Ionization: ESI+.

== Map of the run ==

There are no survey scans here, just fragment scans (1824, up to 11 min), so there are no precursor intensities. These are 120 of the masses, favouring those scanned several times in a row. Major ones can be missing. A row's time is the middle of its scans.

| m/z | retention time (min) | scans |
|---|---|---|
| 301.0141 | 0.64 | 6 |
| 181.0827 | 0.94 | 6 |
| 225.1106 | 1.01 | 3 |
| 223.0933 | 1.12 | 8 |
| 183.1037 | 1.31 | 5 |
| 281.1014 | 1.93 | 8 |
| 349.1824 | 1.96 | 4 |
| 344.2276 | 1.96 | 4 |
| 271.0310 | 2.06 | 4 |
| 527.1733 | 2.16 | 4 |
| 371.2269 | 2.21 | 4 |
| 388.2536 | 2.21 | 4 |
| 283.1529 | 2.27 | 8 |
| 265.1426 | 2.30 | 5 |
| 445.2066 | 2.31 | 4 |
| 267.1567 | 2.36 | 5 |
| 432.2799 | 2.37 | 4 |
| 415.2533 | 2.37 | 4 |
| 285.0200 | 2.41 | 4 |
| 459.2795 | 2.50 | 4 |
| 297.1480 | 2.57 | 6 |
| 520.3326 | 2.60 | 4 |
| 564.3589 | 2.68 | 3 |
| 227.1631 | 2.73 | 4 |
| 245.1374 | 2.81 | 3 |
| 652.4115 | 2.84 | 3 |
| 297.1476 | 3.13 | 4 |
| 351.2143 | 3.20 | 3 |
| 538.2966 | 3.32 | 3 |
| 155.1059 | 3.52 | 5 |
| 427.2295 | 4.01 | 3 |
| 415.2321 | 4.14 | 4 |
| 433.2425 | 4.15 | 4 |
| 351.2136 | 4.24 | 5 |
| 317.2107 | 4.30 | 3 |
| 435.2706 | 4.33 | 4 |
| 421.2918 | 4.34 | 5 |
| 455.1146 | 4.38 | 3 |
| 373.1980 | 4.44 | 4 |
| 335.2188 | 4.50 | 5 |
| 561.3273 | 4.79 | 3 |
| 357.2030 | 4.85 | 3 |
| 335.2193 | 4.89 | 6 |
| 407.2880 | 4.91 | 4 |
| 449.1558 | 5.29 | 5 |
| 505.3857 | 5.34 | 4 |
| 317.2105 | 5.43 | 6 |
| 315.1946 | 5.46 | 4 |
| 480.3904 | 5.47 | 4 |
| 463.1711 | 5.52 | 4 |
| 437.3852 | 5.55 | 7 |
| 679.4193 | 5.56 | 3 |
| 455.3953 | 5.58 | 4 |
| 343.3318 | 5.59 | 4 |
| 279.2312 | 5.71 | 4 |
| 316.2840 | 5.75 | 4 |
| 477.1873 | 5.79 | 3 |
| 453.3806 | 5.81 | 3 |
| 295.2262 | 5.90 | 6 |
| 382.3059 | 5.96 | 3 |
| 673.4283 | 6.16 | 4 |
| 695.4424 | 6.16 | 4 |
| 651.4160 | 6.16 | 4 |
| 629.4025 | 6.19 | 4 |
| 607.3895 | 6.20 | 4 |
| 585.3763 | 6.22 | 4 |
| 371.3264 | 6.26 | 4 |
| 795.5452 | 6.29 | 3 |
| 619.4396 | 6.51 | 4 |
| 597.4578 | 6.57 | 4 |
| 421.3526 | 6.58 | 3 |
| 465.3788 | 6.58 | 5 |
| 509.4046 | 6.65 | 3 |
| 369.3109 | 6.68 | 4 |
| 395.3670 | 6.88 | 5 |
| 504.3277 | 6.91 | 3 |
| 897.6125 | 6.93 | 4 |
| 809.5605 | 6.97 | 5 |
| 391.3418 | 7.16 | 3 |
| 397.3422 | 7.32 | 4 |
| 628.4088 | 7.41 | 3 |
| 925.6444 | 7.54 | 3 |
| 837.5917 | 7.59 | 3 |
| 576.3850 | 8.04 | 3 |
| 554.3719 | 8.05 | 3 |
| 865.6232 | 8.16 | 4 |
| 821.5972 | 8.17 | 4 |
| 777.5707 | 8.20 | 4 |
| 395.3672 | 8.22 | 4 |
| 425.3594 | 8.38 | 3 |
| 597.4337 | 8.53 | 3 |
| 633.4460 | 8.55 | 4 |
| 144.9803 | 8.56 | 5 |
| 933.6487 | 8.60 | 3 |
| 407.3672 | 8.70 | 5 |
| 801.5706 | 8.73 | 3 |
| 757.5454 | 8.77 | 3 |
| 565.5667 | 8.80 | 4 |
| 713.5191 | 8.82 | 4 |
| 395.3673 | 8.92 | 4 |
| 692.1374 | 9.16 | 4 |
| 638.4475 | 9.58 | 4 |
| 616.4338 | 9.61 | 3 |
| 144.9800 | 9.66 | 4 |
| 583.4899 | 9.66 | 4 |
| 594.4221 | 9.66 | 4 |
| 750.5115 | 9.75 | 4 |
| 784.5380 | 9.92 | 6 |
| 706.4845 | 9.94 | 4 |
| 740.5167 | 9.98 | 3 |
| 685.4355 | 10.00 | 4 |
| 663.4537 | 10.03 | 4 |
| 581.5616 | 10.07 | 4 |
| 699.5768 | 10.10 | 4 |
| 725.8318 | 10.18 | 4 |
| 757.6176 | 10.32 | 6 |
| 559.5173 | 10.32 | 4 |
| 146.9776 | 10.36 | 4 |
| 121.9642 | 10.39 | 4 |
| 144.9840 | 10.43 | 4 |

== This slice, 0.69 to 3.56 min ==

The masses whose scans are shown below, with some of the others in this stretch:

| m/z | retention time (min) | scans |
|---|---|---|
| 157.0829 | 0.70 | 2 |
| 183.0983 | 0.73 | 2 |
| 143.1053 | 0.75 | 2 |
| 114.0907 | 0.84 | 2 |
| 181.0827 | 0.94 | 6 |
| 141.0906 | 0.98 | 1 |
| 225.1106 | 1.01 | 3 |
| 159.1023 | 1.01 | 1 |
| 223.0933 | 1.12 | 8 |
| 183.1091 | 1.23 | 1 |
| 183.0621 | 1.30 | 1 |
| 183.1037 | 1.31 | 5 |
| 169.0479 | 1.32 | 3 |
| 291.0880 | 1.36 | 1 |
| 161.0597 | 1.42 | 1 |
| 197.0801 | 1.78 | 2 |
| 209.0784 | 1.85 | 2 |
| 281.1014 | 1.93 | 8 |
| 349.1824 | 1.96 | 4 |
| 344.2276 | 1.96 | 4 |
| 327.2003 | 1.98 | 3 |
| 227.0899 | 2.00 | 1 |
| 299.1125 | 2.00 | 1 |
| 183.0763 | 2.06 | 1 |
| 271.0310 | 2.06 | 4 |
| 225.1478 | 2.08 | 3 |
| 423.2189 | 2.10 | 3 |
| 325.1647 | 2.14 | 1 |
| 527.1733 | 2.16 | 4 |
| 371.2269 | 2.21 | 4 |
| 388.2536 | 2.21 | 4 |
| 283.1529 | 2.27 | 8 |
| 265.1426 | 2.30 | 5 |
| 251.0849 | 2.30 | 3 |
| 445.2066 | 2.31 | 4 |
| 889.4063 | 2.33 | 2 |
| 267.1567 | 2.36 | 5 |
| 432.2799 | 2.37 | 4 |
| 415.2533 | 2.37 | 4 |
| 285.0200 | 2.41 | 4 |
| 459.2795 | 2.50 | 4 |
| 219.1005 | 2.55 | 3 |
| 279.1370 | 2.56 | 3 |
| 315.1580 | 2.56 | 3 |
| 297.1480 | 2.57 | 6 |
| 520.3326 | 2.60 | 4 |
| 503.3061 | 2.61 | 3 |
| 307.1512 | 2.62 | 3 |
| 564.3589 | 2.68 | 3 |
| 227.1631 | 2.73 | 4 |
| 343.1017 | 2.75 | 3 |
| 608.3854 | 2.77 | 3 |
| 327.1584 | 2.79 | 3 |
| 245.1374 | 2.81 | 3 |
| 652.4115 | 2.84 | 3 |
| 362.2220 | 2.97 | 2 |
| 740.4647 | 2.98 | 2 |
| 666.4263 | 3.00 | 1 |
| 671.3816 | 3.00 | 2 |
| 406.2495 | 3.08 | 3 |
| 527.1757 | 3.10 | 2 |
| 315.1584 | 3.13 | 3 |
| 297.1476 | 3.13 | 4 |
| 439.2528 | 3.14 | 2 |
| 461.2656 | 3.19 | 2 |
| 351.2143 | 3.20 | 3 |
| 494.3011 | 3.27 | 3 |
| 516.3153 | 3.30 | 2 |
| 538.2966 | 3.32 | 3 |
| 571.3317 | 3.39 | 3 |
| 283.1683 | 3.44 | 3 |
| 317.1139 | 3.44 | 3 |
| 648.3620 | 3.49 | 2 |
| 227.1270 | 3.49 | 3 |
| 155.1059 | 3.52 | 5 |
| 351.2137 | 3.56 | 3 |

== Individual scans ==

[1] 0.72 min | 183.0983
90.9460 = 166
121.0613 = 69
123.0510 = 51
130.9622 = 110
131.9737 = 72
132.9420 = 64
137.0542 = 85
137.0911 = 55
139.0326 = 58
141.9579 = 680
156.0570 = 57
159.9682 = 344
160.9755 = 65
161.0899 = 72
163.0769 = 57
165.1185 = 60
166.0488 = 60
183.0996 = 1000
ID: Likely inorganic or metal-containing ion. A better scan would help confirm this. Estimated probability 0.78.

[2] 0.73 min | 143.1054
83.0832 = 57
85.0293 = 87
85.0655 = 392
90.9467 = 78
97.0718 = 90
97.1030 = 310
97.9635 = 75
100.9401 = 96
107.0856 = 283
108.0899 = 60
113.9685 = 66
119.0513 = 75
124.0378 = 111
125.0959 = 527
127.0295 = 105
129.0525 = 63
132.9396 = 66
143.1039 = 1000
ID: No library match. No confident formula. Mass differences fit C2H4O2 to 83.0832. Small ions: 125.0959 C8H13O+.

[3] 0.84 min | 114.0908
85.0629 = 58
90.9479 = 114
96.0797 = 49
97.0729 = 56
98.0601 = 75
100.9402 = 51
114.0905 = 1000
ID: The ion is C6H12NO+. A better scan would help confirm this.

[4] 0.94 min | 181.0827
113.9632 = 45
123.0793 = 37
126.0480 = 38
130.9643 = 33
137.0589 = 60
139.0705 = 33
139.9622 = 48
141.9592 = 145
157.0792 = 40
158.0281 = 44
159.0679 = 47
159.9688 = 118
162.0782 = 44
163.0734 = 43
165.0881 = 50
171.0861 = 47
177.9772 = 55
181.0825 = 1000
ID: Ion formula probably C8H14NaO3+. A better scan would help confirm this.

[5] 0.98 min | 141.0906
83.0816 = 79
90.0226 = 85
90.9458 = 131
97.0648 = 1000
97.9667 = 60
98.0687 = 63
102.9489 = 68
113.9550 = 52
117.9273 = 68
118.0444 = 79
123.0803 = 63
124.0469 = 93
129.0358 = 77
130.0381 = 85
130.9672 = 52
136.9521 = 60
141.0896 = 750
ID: The ion is C8H13O2+. Estimated probability 0.90.
Assigned peaks: 97.0648 = C6H9O+; 123.0803 = C8H11O+; 141.0896 = precursor

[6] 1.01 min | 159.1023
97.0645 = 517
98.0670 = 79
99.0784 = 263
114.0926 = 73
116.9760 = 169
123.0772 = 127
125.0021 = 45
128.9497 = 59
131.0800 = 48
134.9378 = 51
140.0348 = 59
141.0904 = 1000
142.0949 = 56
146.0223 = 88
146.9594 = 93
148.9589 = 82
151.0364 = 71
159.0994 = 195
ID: Likely formula C8H14O3 ([M+H]+, ion C8H15O3+). A better scan would help confirm this. Estimated probability 0.81.
Assigned peaks: 97.0645 = C6H9O+; 141.0904 = C8H13O2+; 159.0994 = precursor

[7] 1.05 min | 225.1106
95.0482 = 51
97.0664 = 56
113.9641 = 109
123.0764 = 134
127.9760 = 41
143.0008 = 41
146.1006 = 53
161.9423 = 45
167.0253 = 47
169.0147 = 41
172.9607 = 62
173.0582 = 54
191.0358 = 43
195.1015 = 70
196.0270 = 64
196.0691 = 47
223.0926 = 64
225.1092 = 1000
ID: Ion formula probably C10H18NaO4+. A better scan would help confirm this.

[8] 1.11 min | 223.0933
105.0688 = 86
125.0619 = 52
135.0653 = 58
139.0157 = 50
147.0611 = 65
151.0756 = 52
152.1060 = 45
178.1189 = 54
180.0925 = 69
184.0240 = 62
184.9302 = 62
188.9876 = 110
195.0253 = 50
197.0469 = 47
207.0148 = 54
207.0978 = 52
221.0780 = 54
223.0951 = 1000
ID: Ion formula probably C10H16NaO4+. A better scan would help confirm this.

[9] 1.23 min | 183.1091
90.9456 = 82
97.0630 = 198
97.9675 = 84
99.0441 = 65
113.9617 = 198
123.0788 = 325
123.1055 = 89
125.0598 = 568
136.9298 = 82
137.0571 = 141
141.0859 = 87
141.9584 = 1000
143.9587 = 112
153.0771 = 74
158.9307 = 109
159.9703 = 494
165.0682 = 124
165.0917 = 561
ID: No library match. No confident formula.

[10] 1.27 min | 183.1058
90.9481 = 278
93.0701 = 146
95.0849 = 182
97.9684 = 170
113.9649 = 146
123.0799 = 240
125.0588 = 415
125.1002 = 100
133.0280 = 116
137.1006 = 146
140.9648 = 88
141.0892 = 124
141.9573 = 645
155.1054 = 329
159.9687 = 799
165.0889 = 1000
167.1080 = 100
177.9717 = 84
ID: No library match. No confident formula. Mass differences fit CH2O2 to 137.1006.

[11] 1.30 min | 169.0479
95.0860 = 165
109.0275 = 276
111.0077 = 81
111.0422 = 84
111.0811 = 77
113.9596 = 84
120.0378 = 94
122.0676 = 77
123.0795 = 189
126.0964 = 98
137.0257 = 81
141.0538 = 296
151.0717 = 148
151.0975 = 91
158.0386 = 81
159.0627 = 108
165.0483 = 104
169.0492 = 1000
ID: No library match. No confident formula. Mass differences fit CO to 141.0538, C2H4O2 to 109.0275. Small ions: 111.0077 C5H3O3+.

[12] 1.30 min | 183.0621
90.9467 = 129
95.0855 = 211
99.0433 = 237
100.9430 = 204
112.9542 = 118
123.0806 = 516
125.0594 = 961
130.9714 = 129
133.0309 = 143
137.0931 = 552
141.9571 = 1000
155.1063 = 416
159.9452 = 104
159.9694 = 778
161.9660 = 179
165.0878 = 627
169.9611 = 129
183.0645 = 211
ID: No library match. No confident formula.

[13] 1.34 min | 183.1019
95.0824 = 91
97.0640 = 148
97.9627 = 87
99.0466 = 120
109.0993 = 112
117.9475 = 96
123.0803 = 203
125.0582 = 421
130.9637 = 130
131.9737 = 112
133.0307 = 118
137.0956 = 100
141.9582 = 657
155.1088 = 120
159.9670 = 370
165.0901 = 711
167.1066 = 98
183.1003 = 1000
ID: The ion is C10H15O3+.

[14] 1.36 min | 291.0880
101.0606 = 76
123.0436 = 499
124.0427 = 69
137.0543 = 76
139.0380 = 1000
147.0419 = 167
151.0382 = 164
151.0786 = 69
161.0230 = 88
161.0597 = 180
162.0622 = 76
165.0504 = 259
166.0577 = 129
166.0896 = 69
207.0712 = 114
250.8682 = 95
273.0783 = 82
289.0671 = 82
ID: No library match. Candidate ion formulas, none certain: C14H16N2O3P+ 0.15.

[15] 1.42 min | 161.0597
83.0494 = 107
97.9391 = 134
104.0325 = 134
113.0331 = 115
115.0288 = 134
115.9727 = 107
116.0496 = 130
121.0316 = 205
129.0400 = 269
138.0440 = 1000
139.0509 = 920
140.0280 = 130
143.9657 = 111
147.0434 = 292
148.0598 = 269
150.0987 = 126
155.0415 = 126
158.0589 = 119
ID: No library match. No confident formula. Small ions: 116.0496 C8H6N+, 83.0494 C5H7O+.

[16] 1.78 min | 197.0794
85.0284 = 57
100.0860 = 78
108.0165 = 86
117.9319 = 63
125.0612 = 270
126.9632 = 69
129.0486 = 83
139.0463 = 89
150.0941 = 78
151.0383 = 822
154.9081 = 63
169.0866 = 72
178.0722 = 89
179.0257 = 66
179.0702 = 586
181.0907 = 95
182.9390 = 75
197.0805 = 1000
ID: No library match. No confident formula. Mass differences fit C2H6O to 151.0383. Small ions: 100.0860 C4H10N3+, 85.0284 C4H5O2+.

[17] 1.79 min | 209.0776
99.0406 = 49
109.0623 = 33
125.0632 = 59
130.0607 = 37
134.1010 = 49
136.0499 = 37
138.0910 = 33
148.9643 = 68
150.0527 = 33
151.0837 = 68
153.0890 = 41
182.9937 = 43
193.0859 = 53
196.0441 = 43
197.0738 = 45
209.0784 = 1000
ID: Ion formula probably C9H14NaO4+. A better scan would help confirm this.

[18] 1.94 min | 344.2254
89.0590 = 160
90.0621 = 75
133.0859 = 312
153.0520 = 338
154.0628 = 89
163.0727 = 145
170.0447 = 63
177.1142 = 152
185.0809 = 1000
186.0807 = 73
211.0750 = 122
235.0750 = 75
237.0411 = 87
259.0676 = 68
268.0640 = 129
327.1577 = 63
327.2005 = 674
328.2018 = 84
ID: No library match. No confident formula. Small ions: 133.0859 C6H13O3+, 89.0590 C4H9O2+.

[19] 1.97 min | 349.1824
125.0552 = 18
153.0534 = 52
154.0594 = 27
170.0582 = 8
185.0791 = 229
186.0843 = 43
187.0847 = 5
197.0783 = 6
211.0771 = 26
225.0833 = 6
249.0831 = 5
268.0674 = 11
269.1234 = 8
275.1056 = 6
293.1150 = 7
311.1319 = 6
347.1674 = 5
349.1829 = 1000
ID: Likely heptaethylene glycol, OCCOCCOCCOCCOCCOCCOCCO or a close isomer (C14H30O8, [M+Na]+). This ion alone may not settle the call. Estimated probability 0.72.
Assigned peaks: 153.0534 = C8H9O3+; 185.0791 = C7H14NaO4+; 349.1829 = precursor

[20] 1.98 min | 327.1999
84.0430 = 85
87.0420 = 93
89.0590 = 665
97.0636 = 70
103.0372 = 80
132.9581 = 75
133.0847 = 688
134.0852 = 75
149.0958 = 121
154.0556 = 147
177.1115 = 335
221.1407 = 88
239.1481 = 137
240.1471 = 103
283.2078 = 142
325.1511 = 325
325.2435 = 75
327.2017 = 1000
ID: Appears at about the same time as scan 19, and together they fit one molecule, C14H30O8, as [M+Na]+ there and [M+H]+ here. Tentatively heptaethylene glycol, OCCOCCOCCOCCOCCOCCOCCO (C14H30O8, [M+H]+). A better scan would help confirm this. Estimated probability 0.59.
Structure candidates for C14H30O8 [M+H]+, most likely first: heptaethylene glycol, OCCOCCOCCOCCOCCOCCOCCO, p=0.59; not listed, p=0.41
Assigned peaks: 89.0590 = C4H9O2+; 97.0636 = C6H9O+; 133.0847 = C6H13O3+; 149.0958 = C10H13O+; 177.1115 = C8H17O4+; 239.1481 = C10H23O6+; 327.2017 = precursor

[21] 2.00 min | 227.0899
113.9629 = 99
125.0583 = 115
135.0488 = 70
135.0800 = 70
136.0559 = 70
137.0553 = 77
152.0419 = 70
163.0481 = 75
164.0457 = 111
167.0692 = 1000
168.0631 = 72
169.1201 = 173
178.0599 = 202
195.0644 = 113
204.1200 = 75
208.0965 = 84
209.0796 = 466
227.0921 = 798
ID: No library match. No confident formula. Mass differences fit H2O to 209.0796, CH4O to 195.0644, C2H4O2 to 167.0692.

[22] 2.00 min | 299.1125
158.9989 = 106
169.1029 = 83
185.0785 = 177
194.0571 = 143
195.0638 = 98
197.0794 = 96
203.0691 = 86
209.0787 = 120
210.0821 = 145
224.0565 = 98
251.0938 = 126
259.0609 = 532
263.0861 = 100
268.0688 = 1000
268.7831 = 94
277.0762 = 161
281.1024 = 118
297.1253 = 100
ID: Ion formula probably C14H19O7+. This ion alone may not settle the call. Some main peaks are unassigned, so the spectrum may be mixed.

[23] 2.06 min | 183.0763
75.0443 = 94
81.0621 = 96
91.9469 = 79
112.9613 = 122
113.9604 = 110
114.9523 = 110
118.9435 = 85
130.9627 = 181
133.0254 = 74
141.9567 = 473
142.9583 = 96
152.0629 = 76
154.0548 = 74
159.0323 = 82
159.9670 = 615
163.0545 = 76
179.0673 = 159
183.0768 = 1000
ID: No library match. No confident formula. Small ions: 75.0443 C3H7O2+.

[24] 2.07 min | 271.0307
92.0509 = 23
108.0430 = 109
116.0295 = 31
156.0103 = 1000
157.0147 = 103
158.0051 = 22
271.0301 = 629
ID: [M+H]+ of sulfamethizole (C9H10N4O2S2); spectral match. Cc1nnc(NS(=O)(=O)c2ccc(N)cc2)s1 Regioisomers cannot be ruled out by MS2. (Benzenoids / Benzene and substituted derivatives).
Assigned peaks: 108.0430 = C4H4N4+•; 156.0103 = C6H6NO2S+ (*S(=O)(=O)c1ccc(N)cc1); 271.0301 = precursor

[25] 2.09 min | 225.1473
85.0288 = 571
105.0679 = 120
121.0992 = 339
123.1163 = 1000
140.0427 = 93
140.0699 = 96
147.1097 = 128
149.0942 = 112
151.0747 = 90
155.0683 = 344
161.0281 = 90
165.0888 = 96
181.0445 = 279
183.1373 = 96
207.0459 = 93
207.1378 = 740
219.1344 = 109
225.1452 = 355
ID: Likely formula C13H20O3 ([M+H]+, ion C13H21O3+). A better scan would help confirm this. Estimated probability 0.81.
Assigned peaks: 85.0288 = C4H5O2+; 123.1163 = C9H15+; 151.0747 = C9H11O2+; 183.1373 = C11H19O2+; 207.1378 = C13H19O2+

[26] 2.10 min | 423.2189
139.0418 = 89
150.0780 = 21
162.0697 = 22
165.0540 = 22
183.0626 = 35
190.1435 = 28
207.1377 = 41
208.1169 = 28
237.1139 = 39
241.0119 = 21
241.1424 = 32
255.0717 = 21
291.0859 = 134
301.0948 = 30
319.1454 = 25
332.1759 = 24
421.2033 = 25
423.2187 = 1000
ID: Ion formula probably C17H36NaO10+. This ion alone may not settle the call.

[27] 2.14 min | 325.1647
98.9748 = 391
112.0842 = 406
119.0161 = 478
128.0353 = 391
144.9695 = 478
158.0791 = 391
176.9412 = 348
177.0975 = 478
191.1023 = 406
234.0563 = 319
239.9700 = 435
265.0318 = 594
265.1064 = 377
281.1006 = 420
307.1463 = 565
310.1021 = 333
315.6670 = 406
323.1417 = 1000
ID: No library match. No confident formula.

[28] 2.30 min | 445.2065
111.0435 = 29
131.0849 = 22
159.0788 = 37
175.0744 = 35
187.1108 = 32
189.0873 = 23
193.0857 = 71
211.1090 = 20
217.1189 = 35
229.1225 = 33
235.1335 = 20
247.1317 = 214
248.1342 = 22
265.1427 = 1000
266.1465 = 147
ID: Level 2: C21H32O10 | [M+H]+ | CC(C=CC1(O)C2(C)COC1(C)CC(OC1OC(CO)C(O)C(O)C1O)C2)=CC(=O)O No standard was run, so an isomer is possible. Compound class: Lipids and lipid-like molecules > Prenol lipids.
Assigned peaks: 111.0435 = C6H7O2+; 187.1108 = C13H15O+; 193.0857 = C11H13O3+; 229.1225 = C15H17O2+; 235.1335 = C14H19O3+; 247.1317 = C15H19O3+; 265.1427 = C15H21O4+

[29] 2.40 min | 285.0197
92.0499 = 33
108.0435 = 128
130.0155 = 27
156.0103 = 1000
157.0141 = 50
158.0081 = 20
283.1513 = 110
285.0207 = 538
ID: [M+H]+ of C10H9ClN4O2S: Sulfachloropyridazine, Nc1ccc(S(=O)(=O)Nc2ccc(Cl)nn2)cc1. Estimated probability 0.90.
Structure candidates for C10H9ClN4O2S [M+H]+, most likely first: Sulfachloropyridazine, Nc1ccc(S(=O)(=O)Nc2ccc(Cl)nn2)cc1, p=0.90; Sulfaclozine, Nc1ccc(S(=O)(=O)Nc2cncc(Cl)n2)cc1, p=0.04; not listed, p=0.06
Assigned peaks: 108.0435 = C6H6NO+; 156.0103 = C6H6NO2S+ (*S(=O)(=O)c1ccc(N)cc1); 285.0207 = precursor

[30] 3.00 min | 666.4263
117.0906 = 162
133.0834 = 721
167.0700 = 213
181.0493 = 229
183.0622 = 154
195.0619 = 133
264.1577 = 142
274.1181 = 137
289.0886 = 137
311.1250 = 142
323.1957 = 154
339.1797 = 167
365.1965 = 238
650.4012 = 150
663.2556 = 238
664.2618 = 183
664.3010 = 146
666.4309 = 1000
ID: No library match. No confident formula. Small ions: 117.0906 C6H13O2+.

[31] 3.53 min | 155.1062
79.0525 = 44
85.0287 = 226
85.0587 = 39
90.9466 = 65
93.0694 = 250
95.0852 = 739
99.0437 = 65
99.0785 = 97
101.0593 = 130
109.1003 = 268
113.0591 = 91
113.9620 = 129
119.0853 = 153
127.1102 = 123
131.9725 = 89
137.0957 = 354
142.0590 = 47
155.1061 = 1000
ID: The ion is C9H15O2+. Estimated probability 1.00.
Assigned peaks: 85.0287 = C4H5O2+; 93.0694 = C7H9+; 95.0852 = C7H11+; 99.0437 = C5H7O2+; 101.0593 = C5H9O2+; 109.1003 = C8H13+; 113.0591 = C6H9O2+; 119.0853 = C9H11+; 137.0957 = C9H13O+; 155.1061 = precursor

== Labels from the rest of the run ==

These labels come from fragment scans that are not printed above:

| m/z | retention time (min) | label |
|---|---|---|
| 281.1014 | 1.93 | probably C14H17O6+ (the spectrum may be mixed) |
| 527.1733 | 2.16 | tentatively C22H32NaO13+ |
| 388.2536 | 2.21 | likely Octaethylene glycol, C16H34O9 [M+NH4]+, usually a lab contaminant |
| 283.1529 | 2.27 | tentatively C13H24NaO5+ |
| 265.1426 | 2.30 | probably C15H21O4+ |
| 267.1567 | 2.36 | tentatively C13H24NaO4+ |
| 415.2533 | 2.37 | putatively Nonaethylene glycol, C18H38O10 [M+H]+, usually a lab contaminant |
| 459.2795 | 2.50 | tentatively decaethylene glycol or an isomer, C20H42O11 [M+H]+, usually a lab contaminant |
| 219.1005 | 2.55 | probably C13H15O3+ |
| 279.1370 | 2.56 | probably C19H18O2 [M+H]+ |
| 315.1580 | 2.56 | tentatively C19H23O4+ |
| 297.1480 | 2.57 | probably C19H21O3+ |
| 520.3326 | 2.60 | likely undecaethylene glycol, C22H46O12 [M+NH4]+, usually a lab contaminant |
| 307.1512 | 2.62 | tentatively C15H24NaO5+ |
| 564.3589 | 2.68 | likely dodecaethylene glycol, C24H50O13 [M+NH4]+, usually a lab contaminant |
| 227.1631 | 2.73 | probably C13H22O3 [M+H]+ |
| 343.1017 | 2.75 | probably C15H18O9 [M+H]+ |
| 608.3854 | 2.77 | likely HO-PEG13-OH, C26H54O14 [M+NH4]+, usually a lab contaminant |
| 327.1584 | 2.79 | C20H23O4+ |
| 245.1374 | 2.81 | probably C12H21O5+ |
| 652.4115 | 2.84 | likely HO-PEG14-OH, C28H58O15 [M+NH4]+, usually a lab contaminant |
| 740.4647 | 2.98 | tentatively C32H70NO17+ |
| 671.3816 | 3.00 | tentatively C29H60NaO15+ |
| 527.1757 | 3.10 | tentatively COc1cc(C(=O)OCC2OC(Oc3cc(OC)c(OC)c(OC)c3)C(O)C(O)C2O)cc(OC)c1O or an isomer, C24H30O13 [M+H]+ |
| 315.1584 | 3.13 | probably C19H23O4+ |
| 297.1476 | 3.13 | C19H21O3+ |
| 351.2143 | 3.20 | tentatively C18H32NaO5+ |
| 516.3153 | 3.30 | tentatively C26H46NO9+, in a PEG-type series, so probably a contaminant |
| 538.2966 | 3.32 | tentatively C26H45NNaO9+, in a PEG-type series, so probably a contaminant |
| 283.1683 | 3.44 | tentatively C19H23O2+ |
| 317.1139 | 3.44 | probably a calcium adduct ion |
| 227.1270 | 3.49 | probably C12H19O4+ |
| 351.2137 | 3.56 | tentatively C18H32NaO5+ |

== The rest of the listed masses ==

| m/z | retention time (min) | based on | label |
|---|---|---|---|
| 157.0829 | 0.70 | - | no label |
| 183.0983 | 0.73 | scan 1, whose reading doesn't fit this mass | no label |
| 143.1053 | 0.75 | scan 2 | no label |
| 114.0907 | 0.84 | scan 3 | probably C6H12NO+ |
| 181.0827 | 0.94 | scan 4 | tentatively C8H14NaO3+ |
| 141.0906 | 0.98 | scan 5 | C8H13O2+ |
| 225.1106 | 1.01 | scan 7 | tentatively C10H18NaO4+ |
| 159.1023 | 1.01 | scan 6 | probably C8H14O3 [M+H]+ |
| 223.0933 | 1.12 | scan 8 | tentatively C10H16NaO4+ |
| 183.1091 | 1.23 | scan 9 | no label |
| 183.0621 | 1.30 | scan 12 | no label |
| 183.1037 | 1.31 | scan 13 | probably C10H15O3+ |
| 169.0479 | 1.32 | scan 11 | no label |
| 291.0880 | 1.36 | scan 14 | no label |
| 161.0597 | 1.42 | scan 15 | no label |
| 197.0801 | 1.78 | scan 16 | no label |
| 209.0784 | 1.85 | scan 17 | tentatively C9H14NaO4+ |
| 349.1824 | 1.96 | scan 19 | likely heptaethylene glycol or an isomer, C14H30O8 [M+Na]+, usually a lab contaminant |
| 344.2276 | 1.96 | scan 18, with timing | probably [M+NH4]+ of the molecule that gives 349.1824 (likely heptaethylene glycol or an isomer), usually a lab contaminant |
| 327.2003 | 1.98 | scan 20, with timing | probably [M+H]+ of the molecule that gives 349.1824 (likely heptaethylene glycol or an isomer), usually a lab contaminant |
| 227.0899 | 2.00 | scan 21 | no label |
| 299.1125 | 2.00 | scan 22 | tentatively C14H19O7+ (the spectrum may be mixed) |
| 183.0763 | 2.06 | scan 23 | no label |
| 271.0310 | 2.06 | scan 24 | putatively sulfamethizole, C9H10N4O2S2 [M+H]+, often an added standard |
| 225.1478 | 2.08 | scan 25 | probably C13H20O3 [M+H]+ |
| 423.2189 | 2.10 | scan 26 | tentatively C17H36NaO10+ |
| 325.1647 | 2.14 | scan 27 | no label |
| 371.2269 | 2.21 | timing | probably [M+H]+ of the molecule that gives 388.2536 (likely Octaethylene glycol), usually a lab contaminant |
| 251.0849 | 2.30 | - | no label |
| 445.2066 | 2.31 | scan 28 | putatively CC(C=CC1(O)C2(C)COC1(C)CC(OC1OC(CO)C(O)C(O)C1O)C2)=CC(=O)O or an isomer, C21H32O10 [M+H]+ |
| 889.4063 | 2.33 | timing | probably [2M+H]+ of the molecule that gives 445.2066 (C21H32O10) |
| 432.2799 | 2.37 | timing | probably [M+NH4]+ of the molecule that gives 415.2533 (putatively Nonaethylene glycol), usually a lab contaminant |
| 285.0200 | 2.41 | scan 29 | Sulfachloropyridazine, C10H9ClN4O2S [M+H]+, often an added standard |
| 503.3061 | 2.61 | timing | probably [M+H]+ of the molecule that gives 520.3326 (likely undecaethylene glycol), usually a lab contaminant |
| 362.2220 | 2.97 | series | likely a PEG-type polymer or detergent, one of a series 44.026 Da apart in neutral mass |
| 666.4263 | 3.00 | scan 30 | no label |
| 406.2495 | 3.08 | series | likely a PEG-type polymer or detergent, one of a series 44.026 Da apart in neutral mass |
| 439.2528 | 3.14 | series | likely a PEG-type polymer or detergent, one of a series 44.026 Da apart in neutral mass |
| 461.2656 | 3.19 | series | likely a PEG-type polymer or detergent, one of a series 44.026 Da apart in neutral mass |
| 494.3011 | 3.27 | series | likely a PEG-type polymer or detergent, one of a series 44.026 Da apart in neutral mass |
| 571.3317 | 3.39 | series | likely a PEG-type polymer or detergent, one of a series 44.026 Da apart in neutral mass |
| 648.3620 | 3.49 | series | likely a PEG-type polymer or detergent, one of a series 44.026 Da apart in neutral mass |
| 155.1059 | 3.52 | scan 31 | C9H15O2+ |

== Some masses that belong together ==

- At 1.96 min, 3 masses probably come from one molecule, likely heptaethylene glycol or an isomer (C14H30O8), usually a lab contaminant: 349.1824 [M+Na]+, 327.2003 [M+H]+ and 344.2276 [M+NH4]+.
- At 2.21 min, 2 masses probably come from one molecule, likely Octaethylene glycol (C16H34O9), usually a lab contaminant: 388.2536 [M+NH4]+ and 371.2269 [M+H]+.
- At 2.31 min, 2 masses probably come from one molecule, putatively CC(C=CC1(O)C2(C)COC1(C)CC(OC1OC(CO)C(O)C(O)C1O)C2)=CC(=O)O or an isomer (C21H32O10): 445.2066 [M+H]+ and 889.4063 [2M+H]+.
- At 2.37 min, 2 masses probably come from one molecule, putatively Nonaethylene glycol (C18H38O10), usually a lab contaminant: 415.2533 [M+H]+ and 432.2799 [M+NH4]+.
- At 2.60 min, 2 masses probably come from one molecule, likely undecaethylene glycol (C22H46O12), usually a lab contaminant: 520.3326 [M+NH4]+ and 503.3061 [M+H]+.